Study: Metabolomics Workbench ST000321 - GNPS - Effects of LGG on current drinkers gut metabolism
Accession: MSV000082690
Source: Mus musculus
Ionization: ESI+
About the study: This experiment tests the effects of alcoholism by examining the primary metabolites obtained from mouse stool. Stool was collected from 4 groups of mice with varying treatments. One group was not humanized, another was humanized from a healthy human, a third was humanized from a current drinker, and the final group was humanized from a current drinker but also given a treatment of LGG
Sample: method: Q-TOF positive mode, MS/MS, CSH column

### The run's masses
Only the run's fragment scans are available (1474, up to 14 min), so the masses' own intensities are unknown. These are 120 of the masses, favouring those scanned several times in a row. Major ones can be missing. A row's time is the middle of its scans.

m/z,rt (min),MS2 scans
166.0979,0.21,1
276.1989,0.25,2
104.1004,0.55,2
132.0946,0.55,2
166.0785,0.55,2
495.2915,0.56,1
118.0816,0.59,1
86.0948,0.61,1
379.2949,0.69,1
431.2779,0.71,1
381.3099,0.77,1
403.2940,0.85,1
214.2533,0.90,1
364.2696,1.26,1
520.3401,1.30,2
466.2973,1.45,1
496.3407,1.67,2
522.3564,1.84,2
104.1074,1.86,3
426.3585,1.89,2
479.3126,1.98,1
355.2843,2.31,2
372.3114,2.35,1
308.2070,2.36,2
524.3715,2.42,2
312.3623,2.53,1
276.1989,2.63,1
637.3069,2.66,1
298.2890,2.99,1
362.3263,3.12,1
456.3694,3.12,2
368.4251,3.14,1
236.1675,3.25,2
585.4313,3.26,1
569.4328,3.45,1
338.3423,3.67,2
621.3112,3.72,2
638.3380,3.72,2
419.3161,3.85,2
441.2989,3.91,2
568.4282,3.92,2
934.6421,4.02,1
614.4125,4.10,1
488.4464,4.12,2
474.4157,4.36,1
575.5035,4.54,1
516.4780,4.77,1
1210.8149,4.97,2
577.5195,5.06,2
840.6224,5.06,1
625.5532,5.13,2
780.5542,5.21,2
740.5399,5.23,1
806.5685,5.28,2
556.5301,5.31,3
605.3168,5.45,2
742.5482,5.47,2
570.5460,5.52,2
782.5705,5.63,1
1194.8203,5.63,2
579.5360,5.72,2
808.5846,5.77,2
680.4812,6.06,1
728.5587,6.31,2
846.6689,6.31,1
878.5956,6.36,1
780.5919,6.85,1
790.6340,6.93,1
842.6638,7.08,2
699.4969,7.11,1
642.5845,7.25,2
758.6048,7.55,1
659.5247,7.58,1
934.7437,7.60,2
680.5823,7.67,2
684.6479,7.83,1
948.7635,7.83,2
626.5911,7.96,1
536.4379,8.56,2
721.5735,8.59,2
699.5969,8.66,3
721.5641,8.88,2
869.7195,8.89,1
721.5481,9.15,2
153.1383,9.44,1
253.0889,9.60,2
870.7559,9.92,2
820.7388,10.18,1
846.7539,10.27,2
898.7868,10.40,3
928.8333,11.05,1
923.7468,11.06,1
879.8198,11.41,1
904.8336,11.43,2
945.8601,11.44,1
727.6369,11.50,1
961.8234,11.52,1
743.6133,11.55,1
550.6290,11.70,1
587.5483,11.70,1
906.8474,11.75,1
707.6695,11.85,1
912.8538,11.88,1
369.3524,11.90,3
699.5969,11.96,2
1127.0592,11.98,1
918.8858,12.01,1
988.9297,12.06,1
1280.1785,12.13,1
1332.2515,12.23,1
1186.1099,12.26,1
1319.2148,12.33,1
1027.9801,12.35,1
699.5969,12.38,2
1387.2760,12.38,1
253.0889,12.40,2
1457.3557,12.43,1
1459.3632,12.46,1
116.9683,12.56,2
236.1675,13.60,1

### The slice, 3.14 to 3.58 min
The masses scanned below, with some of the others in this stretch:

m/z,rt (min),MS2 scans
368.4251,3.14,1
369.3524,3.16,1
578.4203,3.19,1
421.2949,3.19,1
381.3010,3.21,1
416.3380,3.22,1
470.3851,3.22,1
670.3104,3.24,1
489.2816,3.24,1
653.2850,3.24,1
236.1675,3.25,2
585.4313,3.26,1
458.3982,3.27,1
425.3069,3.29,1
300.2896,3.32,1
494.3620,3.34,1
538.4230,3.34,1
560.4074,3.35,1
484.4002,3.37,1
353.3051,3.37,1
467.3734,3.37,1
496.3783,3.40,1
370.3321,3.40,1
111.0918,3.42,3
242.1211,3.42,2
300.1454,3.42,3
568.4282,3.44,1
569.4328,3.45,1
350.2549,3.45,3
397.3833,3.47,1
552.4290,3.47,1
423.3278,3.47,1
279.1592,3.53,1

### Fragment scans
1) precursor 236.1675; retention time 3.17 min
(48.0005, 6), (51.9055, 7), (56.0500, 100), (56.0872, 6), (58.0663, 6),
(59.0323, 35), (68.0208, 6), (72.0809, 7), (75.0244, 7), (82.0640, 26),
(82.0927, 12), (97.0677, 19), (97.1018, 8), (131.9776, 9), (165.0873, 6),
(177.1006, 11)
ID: Small ions: 72.0809 C4H10N+. Formula: undetermined. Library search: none.

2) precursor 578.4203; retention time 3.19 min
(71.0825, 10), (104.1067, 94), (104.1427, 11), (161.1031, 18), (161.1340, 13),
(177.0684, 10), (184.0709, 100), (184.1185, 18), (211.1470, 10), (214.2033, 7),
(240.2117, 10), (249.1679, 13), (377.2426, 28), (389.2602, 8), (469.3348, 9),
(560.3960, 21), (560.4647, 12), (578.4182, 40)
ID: Composition C30H61NO7P+; not identified further.

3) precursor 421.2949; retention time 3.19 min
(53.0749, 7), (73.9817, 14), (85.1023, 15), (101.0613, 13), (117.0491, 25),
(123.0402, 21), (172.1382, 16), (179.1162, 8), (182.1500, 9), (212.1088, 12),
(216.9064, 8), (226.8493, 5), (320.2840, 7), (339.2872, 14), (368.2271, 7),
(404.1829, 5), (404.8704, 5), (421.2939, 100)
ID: Best ion formula, uncertain: C23H42NaO5+. Another ion of the same compound would help confirm this.

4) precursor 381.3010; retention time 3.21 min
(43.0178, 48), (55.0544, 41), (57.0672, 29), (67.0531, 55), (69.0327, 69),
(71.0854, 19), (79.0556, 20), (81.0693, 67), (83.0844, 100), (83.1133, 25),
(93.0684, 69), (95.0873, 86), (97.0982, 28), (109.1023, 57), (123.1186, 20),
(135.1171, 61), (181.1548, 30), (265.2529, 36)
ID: Composition C23H41O4+; not identified further.

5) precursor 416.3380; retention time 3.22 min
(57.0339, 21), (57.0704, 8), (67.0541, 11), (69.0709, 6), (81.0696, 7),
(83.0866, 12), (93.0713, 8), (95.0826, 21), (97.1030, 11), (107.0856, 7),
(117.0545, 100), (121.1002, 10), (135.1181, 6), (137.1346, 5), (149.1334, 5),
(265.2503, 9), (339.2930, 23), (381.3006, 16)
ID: Precursor loses H2O + NH3 to 381.3006. Candidate ion formulas, none certain: C23H46NO5+, score 0.60. Under C23H46NO5+: assigned product ions: 381.3006 C23H41O4+, 121.1002 C9H13+, 117.0545 C5H9O3+, 107.0856 C8H11+, 81.0696 C6H9+, 67.0541 C5H7+, 57.0704 C4H9+, 57.0339 C3H5O+. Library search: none.

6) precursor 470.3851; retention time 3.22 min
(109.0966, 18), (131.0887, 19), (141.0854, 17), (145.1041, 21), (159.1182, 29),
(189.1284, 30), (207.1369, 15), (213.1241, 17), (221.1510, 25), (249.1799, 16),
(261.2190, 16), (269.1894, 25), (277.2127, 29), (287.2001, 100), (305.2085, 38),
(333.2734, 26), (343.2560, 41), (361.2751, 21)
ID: Best ion formula, uncertain: C27H52NO5+. Some main peaks are unassigned, so the spectrum may be mixed.

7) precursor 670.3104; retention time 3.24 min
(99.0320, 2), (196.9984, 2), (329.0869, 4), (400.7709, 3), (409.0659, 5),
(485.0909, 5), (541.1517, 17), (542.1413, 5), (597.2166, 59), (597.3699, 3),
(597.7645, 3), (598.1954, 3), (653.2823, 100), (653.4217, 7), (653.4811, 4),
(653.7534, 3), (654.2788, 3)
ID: Precursor loses NH3 to 653.2823. Formula: undetermined. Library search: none.

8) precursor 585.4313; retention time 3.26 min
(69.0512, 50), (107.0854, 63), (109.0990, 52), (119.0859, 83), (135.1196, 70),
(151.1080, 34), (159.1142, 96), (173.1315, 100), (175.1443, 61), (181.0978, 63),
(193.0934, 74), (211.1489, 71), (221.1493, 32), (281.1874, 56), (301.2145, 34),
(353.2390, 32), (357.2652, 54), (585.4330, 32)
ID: Small ions: 173.1315 C13H17+, 119.0859 C9H11+, 107.0854 C8H11+. Formula: undetermined. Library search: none.

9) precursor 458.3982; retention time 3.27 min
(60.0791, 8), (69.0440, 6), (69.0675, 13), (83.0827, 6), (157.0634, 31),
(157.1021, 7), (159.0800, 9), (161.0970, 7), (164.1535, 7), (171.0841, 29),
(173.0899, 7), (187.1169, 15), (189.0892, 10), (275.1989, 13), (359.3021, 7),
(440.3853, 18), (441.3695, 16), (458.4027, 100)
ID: Precursor loses NH3 to 441.3695, H2O to 440.3853. Small ions: 69.0440 C3H5N2+. Formula: undetermined. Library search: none.

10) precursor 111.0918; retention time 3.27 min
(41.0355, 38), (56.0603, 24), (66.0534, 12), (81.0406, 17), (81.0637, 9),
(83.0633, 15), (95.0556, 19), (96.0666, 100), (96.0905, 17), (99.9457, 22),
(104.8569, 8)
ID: Composition C6H11N2+; not identified further. Some main peaks are unassigned, so the spectrum may be mixed.

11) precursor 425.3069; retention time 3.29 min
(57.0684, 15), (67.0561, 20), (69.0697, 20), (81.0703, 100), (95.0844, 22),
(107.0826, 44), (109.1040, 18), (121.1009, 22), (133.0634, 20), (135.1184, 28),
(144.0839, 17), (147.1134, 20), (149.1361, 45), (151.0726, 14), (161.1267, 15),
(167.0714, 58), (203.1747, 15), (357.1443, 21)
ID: Best ion formula, uncertain: C28H41O3+. This scan alone may not settle the call. Some main peaks are unassigned, so the spectrum may be mixed.

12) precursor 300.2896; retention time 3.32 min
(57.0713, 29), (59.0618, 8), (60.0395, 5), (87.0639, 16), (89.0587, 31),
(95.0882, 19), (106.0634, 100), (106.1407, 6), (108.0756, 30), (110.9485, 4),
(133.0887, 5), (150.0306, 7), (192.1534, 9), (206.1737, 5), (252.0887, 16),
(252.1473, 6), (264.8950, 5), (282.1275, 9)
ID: Best ion formula, uncertain: C18H38NO2+.

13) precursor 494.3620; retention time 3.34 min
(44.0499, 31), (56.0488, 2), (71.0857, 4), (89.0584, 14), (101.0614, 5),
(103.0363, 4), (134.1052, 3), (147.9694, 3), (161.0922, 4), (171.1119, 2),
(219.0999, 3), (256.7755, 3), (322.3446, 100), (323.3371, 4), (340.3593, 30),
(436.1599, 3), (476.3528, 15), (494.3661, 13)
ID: Composition C25H53NO6P+; not identified further.
Peak assignments:
- 322.3446 C22H44N+
- 71.0857 C5H11+
- 44.0499 C2H6N+

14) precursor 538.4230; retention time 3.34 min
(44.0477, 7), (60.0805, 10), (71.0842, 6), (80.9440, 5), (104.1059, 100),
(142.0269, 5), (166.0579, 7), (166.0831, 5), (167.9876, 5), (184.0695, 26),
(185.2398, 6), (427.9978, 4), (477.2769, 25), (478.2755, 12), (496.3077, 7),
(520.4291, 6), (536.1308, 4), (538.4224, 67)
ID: A weak lead: LPC O-20:0, C28H60NO6P, [M+H]+.
Peak assignments:
- 538.4224 C28H61NO6P+ precursor
- 142.0269 C2H9NO4P+
- 104.1059 C5H14NO+
- 60.0805 C3H10N+

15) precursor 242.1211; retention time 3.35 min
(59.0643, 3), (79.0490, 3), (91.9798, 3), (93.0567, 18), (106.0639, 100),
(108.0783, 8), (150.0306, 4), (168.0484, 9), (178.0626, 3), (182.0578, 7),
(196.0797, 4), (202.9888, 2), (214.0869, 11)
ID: Best ion formula, uncertain: C12H20NO2S+. The call may need more than this one scan.

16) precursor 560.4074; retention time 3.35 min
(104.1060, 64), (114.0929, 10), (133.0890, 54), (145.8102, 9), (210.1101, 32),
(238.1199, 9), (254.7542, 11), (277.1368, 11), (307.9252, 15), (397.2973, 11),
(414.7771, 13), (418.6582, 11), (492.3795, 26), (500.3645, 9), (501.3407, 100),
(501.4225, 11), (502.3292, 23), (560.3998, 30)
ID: Composition C28H60NNaO6P+; not identified further. Another ion of the same compound would help confirm this.

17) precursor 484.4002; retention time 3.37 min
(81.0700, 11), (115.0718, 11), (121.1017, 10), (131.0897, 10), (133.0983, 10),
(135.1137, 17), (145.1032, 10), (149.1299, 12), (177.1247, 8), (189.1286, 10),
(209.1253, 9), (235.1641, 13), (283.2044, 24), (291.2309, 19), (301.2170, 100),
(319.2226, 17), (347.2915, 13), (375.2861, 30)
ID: Best ion formula, uncertain: C28H54NO5+. Some main peaks are unassigned, so the spectrum may be mixed.

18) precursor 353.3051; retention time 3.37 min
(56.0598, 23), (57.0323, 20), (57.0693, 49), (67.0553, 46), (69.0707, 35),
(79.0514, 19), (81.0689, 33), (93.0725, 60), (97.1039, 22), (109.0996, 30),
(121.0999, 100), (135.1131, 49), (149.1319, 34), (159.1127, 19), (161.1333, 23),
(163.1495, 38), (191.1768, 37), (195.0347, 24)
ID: Best ion formula, uncertain: C22H41O3+.

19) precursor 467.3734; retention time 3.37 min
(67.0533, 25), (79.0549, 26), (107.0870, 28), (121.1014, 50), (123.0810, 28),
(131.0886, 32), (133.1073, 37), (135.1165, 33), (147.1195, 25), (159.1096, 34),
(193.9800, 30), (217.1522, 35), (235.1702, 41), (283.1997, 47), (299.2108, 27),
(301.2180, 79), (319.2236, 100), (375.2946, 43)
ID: Best ion formula, uncertain: C28H51O5+. Some main peaks are unassigned, so the spectrum may be mixed.

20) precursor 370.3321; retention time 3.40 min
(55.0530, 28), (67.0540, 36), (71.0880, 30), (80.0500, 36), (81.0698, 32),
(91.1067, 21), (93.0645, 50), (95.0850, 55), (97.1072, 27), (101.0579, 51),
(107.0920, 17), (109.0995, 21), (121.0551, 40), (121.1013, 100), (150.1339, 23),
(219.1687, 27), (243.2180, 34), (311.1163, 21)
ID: Composition C22H44NO3+; not identified further. Some main peaks are unassigned, so the spectrum may be mixed.

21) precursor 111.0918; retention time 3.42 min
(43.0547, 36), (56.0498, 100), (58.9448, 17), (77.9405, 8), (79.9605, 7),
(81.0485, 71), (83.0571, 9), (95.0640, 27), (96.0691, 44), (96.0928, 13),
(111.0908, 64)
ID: Composition C6H11N2+; not identified further.

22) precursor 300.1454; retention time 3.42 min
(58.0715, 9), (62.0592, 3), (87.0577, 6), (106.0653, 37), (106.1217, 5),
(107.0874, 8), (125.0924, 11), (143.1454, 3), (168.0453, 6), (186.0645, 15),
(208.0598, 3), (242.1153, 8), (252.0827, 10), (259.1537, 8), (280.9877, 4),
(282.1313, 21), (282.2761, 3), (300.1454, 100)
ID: Small ions: 106.0653 C7H8N+, 62.0592 C2H8NO+. Formula: undetermined. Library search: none.

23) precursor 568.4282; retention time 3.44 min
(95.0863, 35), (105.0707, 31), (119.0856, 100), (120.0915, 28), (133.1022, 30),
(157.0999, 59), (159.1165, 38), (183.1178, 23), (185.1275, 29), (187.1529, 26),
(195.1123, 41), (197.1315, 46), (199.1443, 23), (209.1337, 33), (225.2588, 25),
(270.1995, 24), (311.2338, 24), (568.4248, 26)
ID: Small ions: 159.1165 C12H15+, 119.0856 C9H11+. Formula: undetermined. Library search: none.

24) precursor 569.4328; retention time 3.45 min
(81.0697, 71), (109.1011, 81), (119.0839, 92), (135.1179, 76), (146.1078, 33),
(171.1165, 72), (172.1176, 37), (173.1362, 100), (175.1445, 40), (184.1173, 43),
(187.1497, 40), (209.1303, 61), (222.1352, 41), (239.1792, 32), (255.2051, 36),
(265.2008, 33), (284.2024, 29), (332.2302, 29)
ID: Best ion formula, uncertain: C35H57N2O4+.

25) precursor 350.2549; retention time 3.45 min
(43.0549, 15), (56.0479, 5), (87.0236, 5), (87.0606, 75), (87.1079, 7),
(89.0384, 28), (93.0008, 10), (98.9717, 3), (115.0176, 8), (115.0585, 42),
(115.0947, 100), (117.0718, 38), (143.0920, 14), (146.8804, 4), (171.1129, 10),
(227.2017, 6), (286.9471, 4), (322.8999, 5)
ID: Small ions: 143.0920 C5H11N4O+, 89.0384 C7H5+, 43.0549 C3H7+. Formula: undetermined. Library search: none.

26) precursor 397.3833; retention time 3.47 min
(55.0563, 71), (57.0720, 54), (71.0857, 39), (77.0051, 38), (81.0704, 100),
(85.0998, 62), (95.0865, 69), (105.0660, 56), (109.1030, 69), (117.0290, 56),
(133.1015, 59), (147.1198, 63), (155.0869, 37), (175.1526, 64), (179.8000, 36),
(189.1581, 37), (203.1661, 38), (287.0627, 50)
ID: Composition C29H49+; not identified further. Some main peaks are unassigned, so the spectrum may be mixed.

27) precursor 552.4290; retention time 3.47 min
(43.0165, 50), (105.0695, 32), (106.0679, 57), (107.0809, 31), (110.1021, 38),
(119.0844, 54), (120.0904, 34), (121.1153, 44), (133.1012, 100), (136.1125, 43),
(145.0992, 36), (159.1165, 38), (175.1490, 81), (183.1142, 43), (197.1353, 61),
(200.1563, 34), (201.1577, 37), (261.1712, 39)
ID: Small ions: 159.1165 C12H15+, 136.1125 C9H14N+, 133.1012 C10H13+, 107.0809 C3H11N2O2+, 105.0695 C8H9+. Formula: undetermined. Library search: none.

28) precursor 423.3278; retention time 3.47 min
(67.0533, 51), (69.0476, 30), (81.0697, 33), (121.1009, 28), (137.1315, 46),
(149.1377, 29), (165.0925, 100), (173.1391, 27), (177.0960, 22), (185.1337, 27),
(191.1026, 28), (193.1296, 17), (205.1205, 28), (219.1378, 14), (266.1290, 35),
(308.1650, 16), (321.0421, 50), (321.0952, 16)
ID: Small ions: 173.1391 C7H17N4O+, 137.1315 C10H17+, 121.1009 C9H13+, 81.0697 C6H9+, 67.0533 C5H7+. Formula: undetermined. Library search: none.

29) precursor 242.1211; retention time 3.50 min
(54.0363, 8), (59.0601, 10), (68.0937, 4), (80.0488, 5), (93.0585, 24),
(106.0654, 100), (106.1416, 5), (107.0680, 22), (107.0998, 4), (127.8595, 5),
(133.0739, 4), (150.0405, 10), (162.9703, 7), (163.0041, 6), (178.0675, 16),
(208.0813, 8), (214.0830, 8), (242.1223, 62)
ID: Small ions: 106.0654 C7H8N+, 59.0601 C2H7N2+. Candidate ion formulas, none certain: C12H20NO2S+, score 0.26. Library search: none.

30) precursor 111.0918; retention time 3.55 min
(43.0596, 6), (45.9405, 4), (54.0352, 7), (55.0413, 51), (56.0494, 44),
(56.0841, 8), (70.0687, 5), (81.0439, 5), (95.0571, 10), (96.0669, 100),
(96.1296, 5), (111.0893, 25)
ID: Composition C6H11N2+; not identified further. This scan alone may not settle the call.

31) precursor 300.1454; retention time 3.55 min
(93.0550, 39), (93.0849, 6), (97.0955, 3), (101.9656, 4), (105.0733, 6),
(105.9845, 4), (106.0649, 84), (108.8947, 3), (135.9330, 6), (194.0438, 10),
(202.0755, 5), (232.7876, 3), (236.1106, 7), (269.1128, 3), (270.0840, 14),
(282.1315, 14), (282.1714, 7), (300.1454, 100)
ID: Small ions: 106.0649 C7H8N+, 93.0550 C3H9O3+. Candidate ion formulas, none certain: C14H22NO6+, score 0.30. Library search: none.

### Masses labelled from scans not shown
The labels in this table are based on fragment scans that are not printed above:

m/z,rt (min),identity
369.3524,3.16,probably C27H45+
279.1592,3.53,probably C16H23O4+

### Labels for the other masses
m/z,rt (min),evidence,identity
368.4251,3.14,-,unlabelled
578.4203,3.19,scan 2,probably C30H61NO7P+
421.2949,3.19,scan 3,tentatively C23H42NaO5+
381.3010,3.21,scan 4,probably C23H41O4+
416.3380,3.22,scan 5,unlabelled
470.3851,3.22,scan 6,tentatively C27H52NO5+ (the spectrum may be mixed)
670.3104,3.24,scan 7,unlabelled
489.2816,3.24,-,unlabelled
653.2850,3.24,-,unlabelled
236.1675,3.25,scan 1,unlabelled
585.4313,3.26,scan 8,unlabelled
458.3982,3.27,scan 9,unlabelled
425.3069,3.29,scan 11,tentatively C28H41O3+ (the spectrum may be mixed)
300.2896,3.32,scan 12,tentatively C18H38NO2+
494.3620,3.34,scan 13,C25H53NO6P+
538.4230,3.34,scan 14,"tentatively LPC O-20:0, C28H60NO6P [M+H]+"
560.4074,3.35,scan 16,probably C28H60NNaO6P+
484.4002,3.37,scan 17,tentatively C28H54NO5+ (the spectrum may be mixed)
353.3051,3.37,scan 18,tentatively C22H41O3+
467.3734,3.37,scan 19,tentatively C28H51O5+ (the spectrum may be mixed)
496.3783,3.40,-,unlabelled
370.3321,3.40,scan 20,probably C22H44NO3+ (the spectrum may be mixed)
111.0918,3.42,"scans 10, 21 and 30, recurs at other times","probably C6H11N2+ (the spectrum may be mixed) (perhaps background, or a peak's tail)"
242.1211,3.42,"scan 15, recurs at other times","tentatively C12H20NO2S+ (perhaps background, or a peak's tail)"
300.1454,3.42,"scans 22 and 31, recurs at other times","unlabelled (perhaps background, or a peak's tail)"
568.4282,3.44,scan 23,unlabelled
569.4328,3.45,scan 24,tentatively C35H57N2O4+
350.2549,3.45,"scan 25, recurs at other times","unlabelled (perhaps background, or a peak's tail)"
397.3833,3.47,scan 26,probably C29H49+ (the spectrum may be mixed)
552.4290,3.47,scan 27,unlabelled
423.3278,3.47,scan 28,unlabelled